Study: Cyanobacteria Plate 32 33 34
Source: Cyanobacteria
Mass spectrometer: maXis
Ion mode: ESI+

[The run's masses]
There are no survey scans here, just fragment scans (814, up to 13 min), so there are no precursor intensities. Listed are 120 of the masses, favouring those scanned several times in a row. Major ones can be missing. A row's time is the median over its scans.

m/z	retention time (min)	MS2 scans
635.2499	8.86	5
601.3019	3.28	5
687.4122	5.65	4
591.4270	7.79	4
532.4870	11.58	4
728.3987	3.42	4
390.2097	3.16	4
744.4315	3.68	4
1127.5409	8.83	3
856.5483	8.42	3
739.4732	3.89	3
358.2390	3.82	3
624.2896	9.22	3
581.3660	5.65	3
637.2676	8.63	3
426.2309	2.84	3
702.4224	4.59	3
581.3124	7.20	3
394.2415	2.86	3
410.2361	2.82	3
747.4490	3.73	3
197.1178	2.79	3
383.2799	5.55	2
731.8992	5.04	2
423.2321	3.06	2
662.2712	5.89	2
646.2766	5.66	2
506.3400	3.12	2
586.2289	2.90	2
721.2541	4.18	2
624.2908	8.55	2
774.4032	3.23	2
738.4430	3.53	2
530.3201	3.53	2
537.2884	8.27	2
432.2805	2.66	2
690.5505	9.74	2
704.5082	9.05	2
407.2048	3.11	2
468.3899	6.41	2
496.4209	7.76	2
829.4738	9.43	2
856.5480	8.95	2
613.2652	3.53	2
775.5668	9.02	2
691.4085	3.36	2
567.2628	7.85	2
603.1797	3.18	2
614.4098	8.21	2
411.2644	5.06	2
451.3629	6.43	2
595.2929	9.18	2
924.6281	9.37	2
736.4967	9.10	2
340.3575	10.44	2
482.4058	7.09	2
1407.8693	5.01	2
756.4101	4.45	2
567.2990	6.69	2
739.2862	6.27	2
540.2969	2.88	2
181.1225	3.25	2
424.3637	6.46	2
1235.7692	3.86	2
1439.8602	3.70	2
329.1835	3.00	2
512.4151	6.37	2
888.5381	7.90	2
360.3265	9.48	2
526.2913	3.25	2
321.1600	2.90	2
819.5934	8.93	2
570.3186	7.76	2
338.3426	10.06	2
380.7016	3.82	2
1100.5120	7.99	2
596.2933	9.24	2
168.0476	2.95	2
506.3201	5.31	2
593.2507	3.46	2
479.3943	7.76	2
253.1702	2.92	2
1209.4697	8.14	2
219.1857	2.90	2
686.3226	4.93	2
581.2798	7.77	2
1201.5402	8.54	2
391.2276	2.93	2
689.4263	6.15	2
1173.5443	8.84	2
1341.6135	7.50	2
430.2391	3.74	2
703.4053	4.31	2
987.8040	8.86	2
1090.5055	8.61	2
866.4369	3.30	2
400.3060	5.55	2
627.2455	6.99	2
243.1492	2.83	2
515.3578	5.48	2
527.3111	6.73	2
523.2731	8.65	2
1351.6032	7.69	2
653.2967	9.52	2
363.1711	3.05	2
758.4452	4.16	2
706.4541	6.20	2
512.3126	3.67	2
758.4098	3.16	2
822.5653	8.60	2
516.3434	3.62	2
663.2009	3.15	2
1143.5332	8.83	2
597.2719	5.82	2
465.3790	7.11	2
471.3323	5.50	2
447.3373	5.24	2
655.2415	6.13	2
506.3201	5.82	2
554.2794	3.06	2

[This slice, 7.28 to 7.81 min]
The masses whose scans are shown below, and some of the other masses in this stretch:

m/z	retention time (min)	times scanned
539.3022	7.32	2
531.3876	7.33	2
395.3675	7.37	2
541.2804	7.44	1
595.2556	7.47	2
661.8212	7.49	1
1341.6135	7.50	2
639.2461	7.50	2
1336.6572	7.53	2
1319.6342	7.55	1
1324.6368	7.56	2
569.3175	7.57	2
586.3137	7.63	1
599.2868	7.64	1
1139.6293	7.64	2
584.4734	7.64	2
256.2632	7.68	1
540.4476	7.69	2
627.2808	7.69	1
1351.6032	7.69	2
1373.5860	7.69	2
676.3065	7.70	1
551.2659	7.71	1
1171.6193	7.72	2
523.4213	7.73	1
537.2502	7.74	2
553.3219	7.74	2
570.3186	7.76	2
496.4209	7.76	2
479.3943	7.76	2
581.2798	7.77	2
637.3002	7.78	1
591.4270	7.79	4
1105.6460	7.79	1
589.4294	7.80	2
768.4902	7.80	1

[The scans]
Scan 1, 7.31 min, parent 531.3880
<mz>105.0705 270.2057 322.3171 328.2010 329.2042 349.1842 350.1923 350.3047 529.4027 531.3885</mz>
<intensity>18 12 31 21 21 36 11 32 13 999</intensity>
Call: Ion formula probably C27H56NaO8+. This ion alone may not settle the call.

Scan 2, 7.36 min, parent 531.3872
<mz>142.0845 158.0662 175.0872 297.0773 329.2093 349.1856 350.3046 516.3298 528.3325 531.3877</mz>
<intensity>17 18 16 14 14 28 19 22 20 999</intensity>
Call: Ion formula probably C27H56NaO8+. This ion alone may not settle the call.

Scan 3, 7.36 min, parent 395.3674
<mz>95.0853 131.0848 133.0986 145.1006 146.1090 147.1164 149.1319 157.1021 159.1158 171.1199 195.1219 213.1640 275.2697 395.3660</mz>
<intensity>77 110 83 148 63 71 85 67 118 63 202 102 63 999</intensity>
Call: Ion formula probably C29H47+.

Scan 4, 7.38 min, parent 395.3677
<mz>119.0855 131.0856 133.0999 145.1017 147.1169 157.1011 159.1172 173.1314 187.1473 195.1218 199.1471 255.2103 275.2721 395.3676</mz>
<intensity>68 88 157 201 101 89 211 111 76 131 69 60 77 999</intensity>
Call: Ion formula probably C29H47+. Estimated probability 0.88.
Annotated peaks: 119.0855 C9H11+; 131.0856 C10H11+; 145.1017 C11H13+; 147.1169 C11H15+; 157.1011 C12H13+; 159.1172 C12H15+; 173.1314 C13H17+; 187.1473 C14H19+; 199.1471 C15H19+ (C14H28 lost); 255.2103 C19H27+ (C10H20 lost); 275.2721 C20H35+ (C9H12 lost); 395.3676 precursor
Candidates, with the chance of each: Ikshusterol, CCC(CCC(C)C1CCC2C3C(O)C=C4CC(O)CCC4(C)C3CCC12C)C(C)C as [M+H-2H2O]+ (0.19); Stigmast-4-ene-3,6-diol, CCC(CCC(C)C1CCC2C3CC(O)C4=CC(O)CCC4(C)C3CCC12C)C(C)C as [M+H-2H2O]+ (0.04); CCC(CCC(C)C1CCC2C3C=CC4=CC=CCC4(C)C3CCC12C)C(C)C as [M+H]+ (0.04); none of these (0.73)

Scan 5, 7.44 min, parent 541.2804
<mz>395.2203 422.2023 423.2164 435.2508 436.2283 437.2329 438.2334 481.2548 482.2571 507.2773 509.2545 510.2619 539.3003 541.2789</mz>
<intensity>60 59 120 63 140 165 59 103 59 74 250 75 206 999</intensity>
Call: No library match. Formula: undetermined. Mass differences fit CH4O to 509.2545, C6H10O4 to 395.2203.

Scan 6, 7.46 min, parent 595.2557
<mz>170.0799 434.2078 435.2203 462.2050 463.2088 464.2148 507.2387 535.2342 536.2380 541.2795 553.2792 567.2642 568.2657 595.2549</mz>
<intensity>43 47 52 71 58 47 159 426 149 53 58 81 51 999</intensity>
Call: Ion formula probably C34H35N4O6+. Estimated probability 0.57.
Annotated peaks: 434.2078 C25H28N3O4+ (C9H7NO2 lost); 435.2203 C28H27N4O+ (C6H8O5 lost); 463.2088 C28H31O6+ (C6H4N4 lost); 507.2387 C31H31N4O3+ (C3H4O3 lost); 535.2342 C32H31N4O4+ (C2H4O2 lost); 595.2549 precursor

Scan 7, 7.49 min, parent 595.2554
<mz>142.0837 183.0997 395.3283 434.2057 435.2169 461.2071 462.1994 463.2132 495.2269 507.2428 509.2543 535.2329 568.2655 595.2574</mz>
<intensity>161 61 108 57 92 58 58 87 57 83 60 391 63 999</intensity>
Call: Ion formula probably C34H35N4O6+. Estimated probability 0.80.
Annotated peaks: 183.0997 C8H13N3O2+•; 434.2057 C25H28N3O4+ (C9H7NO2 lost); 461.2071 C27H29N2O5+ (C7H6N2O lost); 463.2132 C29H27N4O2+ (C5H8O4 lost); 507.2428 C33H33NO4+•; 509.2543 C31H33N4O3+ (C3H2O3 lost); 535.2329 C32H31N4O4+ (C2H4O2 lost); 595.2574 precursor
Candidates for C34H34N4O6 [M+H]+, with the chance of each: C=CC1=C(C)C(=O)N2CCc3c([nH]c(C=c4[nH]c5c(c4CCC(=O)O)CCC4=C(CC)C(=O)N=C4C=5)c3CCC(=O)O)C=C12 (0.10); C=C(O)c1c(C)c2[nH]c1=CC1=C(C)C(=C(C)O)C(=N1)C=C1N=C(C=C3N=C(C=2)C(C)=C3CCC(=O)O)C(CCC(=O)O)=C1C (0.07); none of these (0.83)

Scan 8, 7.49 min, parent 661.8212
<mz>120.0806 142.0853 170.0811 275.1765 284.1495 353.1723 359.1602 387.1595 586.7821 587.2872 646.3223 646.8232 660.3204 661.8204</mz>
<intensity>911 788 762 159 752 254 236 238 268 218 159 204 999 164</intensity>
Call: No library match. Formula: undetermined. Fragments with one fitting formula: 120.0806 C8H10N+. Possible markers: 120.0806 (phenylalanine immonium).

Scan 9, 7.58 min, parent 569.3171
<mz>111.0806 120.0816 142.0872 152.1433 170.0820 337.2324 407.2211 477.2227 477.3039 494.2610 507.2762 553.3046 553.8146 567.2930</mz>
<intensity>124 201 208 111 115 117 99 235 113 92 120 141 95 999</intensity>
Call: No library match. Formula: undetermined. Fragments with one fitting formula: 170.0820 C8H12NO3+, 152.1433 C10H18N+, 142.0872 C7H12NO2+, 120.0816 C8H10N+. Possible markers: 120.0816 (phenylalanine immonium).

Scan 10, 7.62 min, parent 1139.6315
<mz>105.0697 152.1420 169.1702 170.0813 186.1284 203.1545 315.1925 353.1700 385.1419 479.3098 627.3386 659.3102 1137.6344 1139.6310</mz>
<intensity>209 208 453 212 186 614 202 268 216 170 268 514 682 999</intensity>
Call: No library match. Formula: undetermined. Fragments with one fitting formula: 169.1702 C10H21N2+, 105.0697 C8H9+.

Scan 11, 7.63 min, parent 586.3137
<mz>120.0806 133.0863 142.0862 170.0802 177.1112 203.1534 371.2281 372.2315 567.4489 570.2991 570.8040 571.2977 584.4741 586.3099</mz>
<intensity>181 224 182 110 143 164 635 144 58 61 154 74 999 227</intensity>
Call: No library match. Formula: undetermined. Fragments with one fitting formula: 133.0863 C6H13O3+, 120.0806 C8H10N+. Possible markers: 133.0863 (polyethylene glycol unit), 120.0806 (phenylalanine immonium).

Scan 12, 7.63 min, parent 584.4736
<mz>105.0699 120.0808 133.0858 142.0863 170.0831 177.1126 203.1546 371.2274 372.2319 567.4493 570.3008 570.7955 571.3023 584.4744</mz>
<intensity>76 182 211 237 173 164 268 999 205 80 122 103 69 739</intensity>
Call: Ion formula probably C30H66NO9+. Estimated probability 0.74.
Annotated peaks: 105.0699 C8H9+; 133.0858 C6H13O3+; 177.1126 C8H17O4+; 371.2274 C16H35O9+; 567.4493 C30H63O9+ (NH3 lost); 584.4744 precursor

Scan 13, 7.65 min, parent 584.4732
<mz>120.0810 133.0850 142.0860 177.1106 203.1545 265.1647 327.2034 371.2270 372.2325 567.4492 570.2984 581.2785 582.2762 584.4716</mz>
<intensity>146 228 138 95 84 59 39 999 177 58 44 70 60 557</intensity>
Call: Likely formula C30H62O9 ([M+NH4]+, ion C30H66NO9+). This scan alone may not settle the call. Estimated probability 0.76.
Annotated peaks: 133.0850 C6H13O3+; 265.1647 C12H25O6+; 371.2270 C16H35O9+; 567.4492 C30H63O9+ (NH3 lost); 584.4716 precursor
Candidates for C30H62O9 [M+NH4]+, with the chance of each: CCCCCCCCCCCCCCOCCOCCOCCOCCOCCOCCOCCOCCO (0.31); CCCCCCCCCCCCC(C)OCCOCCOCCOCCOCCOCCOCCOCCO (in silico) (0.03); none of these (0.66)

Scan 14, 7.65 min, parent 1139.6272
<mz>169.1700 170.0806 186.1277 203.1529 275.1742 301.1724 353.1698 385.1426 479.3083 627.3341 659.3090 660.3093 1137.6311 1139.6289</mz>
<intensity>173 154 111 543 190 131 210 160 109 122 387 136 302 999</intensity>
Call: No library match. Formula: undetermined. Fragments with one fitting formula: 169.1700 C10H21N2+.

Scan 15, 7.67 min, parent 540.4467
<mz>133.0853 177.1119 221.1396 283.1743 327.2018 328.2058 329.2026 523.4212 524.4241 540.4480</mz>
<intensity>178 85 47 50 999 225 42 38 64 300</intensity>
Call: Likely formula C28H58O8 ([M+NH4]+, ion C28H62NO8+). Estimated probability 0.85.
Annotated peaks: 283.1743 C12H27O7+; 327.2018 C14H31O8+; 540.4480 precursor
Candidates for C28H58O8 [M+NH4]+, with the chance of each: CCCCCCCCCCCCCCOCCOCCOCCOCCOCCOCCOCCO (0.10); CCCCCCCCCCCCC(C)OCCOCCOCCOCCOCCOCCOCCO (in silico) (0.04); none of these (0.86)

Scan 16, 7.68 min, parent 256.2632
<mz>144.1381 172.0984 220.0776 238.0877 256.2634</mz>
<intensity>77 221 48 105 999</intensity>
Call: Ion formula probably C16H34NO+.

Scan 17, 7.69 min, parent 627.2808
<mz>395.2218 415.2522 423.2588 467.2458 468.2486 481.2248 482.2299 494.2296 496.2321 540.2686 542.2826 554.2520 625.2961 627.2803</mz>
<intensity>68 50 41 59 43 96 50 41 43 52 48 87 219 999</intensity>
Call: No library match. Formula: undetermined. Mass differences fit C6H10O4 to 481.2248.

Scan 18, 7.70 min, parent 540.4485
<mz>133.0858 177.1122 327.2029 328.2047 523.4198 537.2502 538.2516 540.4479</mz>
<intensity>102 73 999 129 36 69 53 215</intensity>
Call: Likely formula C28H58O8 ([M+NH4]+, ion C28H62NO8+). Estimated probability 0.86.
Annotated peaks: 327.2029 C14H31O8+; 540.4479 precursor
Candidates for C28H58O8 [M+NH4]+, with the chance of each: CCCCCCCCCCCCCCOCCOCCOCCOCCOCCOCCOCCO (0.10); CCCCCCCCCCCCC(C)OCCOCCOCCOCCOCCOCCOCCO (in silico) (0.04); none of these (0.86)

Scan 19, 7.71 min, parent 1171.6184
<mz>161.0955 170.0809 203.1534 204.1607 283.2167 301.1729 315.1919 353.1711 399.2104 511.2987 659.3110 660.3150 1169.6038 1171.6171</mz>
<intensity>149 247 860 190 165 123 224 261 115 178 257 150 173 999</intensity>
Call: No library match. Formula: undetermined.

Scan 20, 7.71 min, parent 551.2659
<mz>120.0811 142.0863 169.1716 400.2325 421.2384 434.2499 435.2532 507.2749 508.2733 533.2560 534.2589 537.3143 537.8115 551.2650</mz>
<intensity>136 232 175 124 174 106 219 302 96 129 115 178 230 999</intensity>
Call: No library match. Formula: undetermined. Mass differences fit H2O to 533.2560, CO2 to 507.2749. Fragments with one fitting formula: 120.0811 C8H10N+. Possible markers: 120.0811 (phenylalanine immonium).

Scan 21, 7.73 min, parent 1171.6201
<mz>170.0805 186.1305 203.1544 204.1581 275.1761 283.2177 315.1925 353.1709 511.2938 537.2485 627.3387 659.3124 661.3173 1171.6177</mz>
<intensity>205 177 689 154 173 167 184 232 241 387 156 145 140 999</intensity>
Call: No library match. Formula: undetermined.

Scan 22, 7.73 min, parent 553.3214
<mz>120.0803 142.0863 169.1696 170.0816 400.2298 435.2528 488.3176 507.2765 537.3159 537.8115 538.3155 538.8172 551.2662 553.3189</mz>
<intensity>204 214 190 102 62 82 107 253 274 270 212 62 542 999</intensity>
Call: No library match. Formula: undetermined. Mass differences fit C2H6O to 507.2765. Fragments with one fitting formula: 170.0816 C8H12NO3+, 169.1696 C10H21N2+, 120.0803 C8H10N+. Possible markers: 120.0803 (phenylalanine immonium).

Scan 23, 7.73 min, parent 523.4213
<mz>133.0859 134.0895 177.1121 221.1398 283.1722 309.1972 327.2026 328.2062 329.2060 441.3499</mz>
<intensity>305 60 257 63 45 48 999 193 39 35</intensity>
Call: Elutes with scan 15, and together they fit one molecule, C28H58O8, as [M+NH4]+ there and [M+H]+ here. That would make the ion C28H59O8+.
Annotated peaks: 327.2026 C14H31O8+ (C14H28 lost)

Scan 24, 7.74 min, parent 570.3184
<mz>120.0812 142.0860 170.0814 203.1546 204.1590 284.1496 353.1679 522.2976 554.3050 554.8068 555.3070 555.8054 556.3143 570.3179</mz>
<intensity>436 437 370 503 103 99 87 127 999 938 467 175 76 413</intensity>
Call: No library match. Formula: undetermined. Fragments with one fitting formula: 120.0812 C8H10N+. Possible markers: 120.0812 (phenylalanine immonium).

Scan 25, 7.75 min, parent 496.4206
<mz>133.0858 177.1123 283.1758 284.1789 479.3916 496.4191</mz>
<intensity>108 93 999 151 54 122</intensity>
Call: Likely formula C26H54O7 ([M+NH4]+, ion C26H58NO7+). Estimated probability 0.97.
Annotated peaks: 283.1758 C12H27O7+; 479.3916 C26H55O7+ (NH3 lost); 496.4191 precursor
Candidates for C26H54O7 [M+NH4]+, with the chance of each: 3,6,9,12,15,18-Hexaoxadotriacontan-1-ol, CCCCCCCCCCCCCCOCCOCCOCCOCCOCCOCCO (0.28); CCCCCCCCCCCCC(C)OCCOCCOCCOCCOCCOCCO (in silico) (0.05); none of these (0.67)

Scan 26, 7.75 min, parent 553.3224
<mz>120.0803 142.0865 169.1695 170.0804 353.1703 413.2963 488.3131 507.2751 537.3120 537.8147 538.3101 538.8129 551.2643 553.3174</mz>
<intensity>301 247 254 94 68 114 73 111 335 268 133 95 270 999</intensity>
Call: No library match. Formula: undetermined. Fragments with one fitting formula: 169.1695 C10H21N2+, 120.0803 C8H10N+. Possible markers: 120.0803 (phenylalanine immonium).

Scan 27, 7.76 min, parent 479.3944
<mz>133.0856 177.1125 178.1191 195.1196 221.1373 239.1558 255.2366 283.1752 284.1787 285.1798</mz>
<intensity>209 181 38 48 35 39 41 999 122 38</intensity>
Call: Comes out with scan 25, and the two masses fit one molecule, C26H54O7, as [M+NH4]+ there and [M+H]+ here. The ion is then C26H55O7+.
Annotated peaks: 283.1752 C12H27O7+ (C14H28 lost)
Candidates for C26H54O7 [M+H]+, with the chance of each: CCCCCCCCCCCCC(C)OCCOCCOCCOCCOCCOCCO (in silico) (0.12); 3,6,9,12,15,18-Hexaoxadotriacontan-1-ol, CCCCCCCCCCCCCCOCCOCCOCCOCCOCCOCCO (0.12); none of these (0.76)

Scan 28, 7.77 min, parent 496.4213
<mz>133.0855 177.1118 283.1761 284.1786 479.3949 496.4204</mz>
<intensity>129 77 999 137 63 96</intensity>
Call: Likely formula C26H54O7 ([M+NH4]+, ion C26H58NO7+). Estimated probability 0.97.
Annotated peaks: 283.1761 C12H27O7+; 479.3949 C26H55O7+ (NH3 lost); 496.4204 precursor
Candidates for C26H54O7 [M+NH4]+, with the chance of each: 3,6,9,12,15,18-Hexaoxadotriacontan-1-ol, CCCCCCCCCCCCCCOCCOCCOCCOCCOCCOCCO (0.28); CCCCCCCCCCCCC(C)OCCOCCOCCOCCOCCOCCO (in silico) (0.05); none of these (0.67)

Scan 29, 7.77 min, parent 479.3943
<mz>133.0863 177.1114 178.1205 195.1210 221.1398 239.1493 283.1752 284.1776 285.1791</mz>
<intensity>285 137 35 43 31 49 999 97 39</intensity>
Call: Elutes with scan 25, and the two masses fit one molecule, C26H54O7, as [M+NH4]+ there and [M+H]+ here. That would make the ion C26H55O7+.
Annotated peaks: 239.1493 C10H23O6+; 283.1752 C12H27O7+ (C14H28 lost)
Candidates for C26H54O7 [M+H]+, with the chance of each: CCCCCCCCCCCCC(C)OCCOCCOCCOCCOCCOCCO (in silico) (0.12); 3,6,9,12,15,18-Hexaoxadotriacontan-1-ol, CCCCCCCCCCCCCCOCCOCCOCCOCCOCCOCCO (0.12); none of these (0.76)

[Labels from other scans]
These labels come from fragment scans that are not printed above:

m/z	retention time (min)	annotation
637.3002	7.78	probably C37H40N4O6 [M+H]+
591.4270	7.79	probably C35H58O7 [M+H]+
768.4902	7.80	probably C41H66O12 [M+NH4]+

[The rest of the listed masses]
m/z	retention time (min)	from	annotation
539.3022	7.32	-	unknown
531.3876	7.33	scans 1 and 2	tentatively C27H56NaO8+
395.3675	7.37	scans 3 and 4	tentatively C29H47+
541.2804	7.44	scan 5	unknown
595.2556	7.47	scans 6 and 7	tentatively C34H35N4O6+
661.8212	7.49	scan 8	unknown
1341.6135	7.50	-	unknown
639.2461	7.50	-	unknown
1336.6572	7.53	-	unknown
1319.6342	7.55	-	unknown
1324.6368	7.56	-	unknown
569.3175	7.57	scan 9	unknown
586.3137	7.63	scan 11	unknown
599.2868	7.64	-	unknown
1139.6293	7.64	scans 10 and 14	unknown
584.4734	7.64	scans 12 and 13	probably C30H62O9 [M+NH4]+
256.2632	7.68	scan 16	tentatively C16H34NO+
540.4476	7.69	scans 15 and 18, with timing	probably [M+NH4]+ of the molecule that gives 523.4213 (C28H58O8)
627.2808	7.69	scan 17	unknown
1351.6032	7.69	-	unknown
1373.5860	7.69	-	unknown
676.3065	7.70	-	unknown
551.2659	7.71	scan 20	unknown
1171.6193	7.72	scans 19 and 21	unknown
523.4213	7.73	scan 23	probably C28H58O8 [M+H]+
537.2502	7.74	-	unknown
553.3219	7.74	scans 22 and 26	unknown
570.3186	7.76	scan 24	unknown
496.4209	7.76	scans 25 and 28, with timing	probably [M+NH4]+ of the molecule that gives 479.3943 (C26H54O7)
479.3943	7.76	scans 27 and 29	probably C26H54O7 [M+H]+
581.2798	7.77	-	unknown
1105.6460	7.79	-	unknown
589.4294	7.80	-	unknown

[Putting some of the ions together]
- At 7.73 min, 2 masses probably come from one molecule, C28H58O8: 523.4213 [M+H]+ and 540.4476 [M+NH4]+.
- At 7.76 min, 2 masses probably come from one molecule, C26H54O7: 479.3943 [M+H]+ and 496.4209 [M+NH4]+.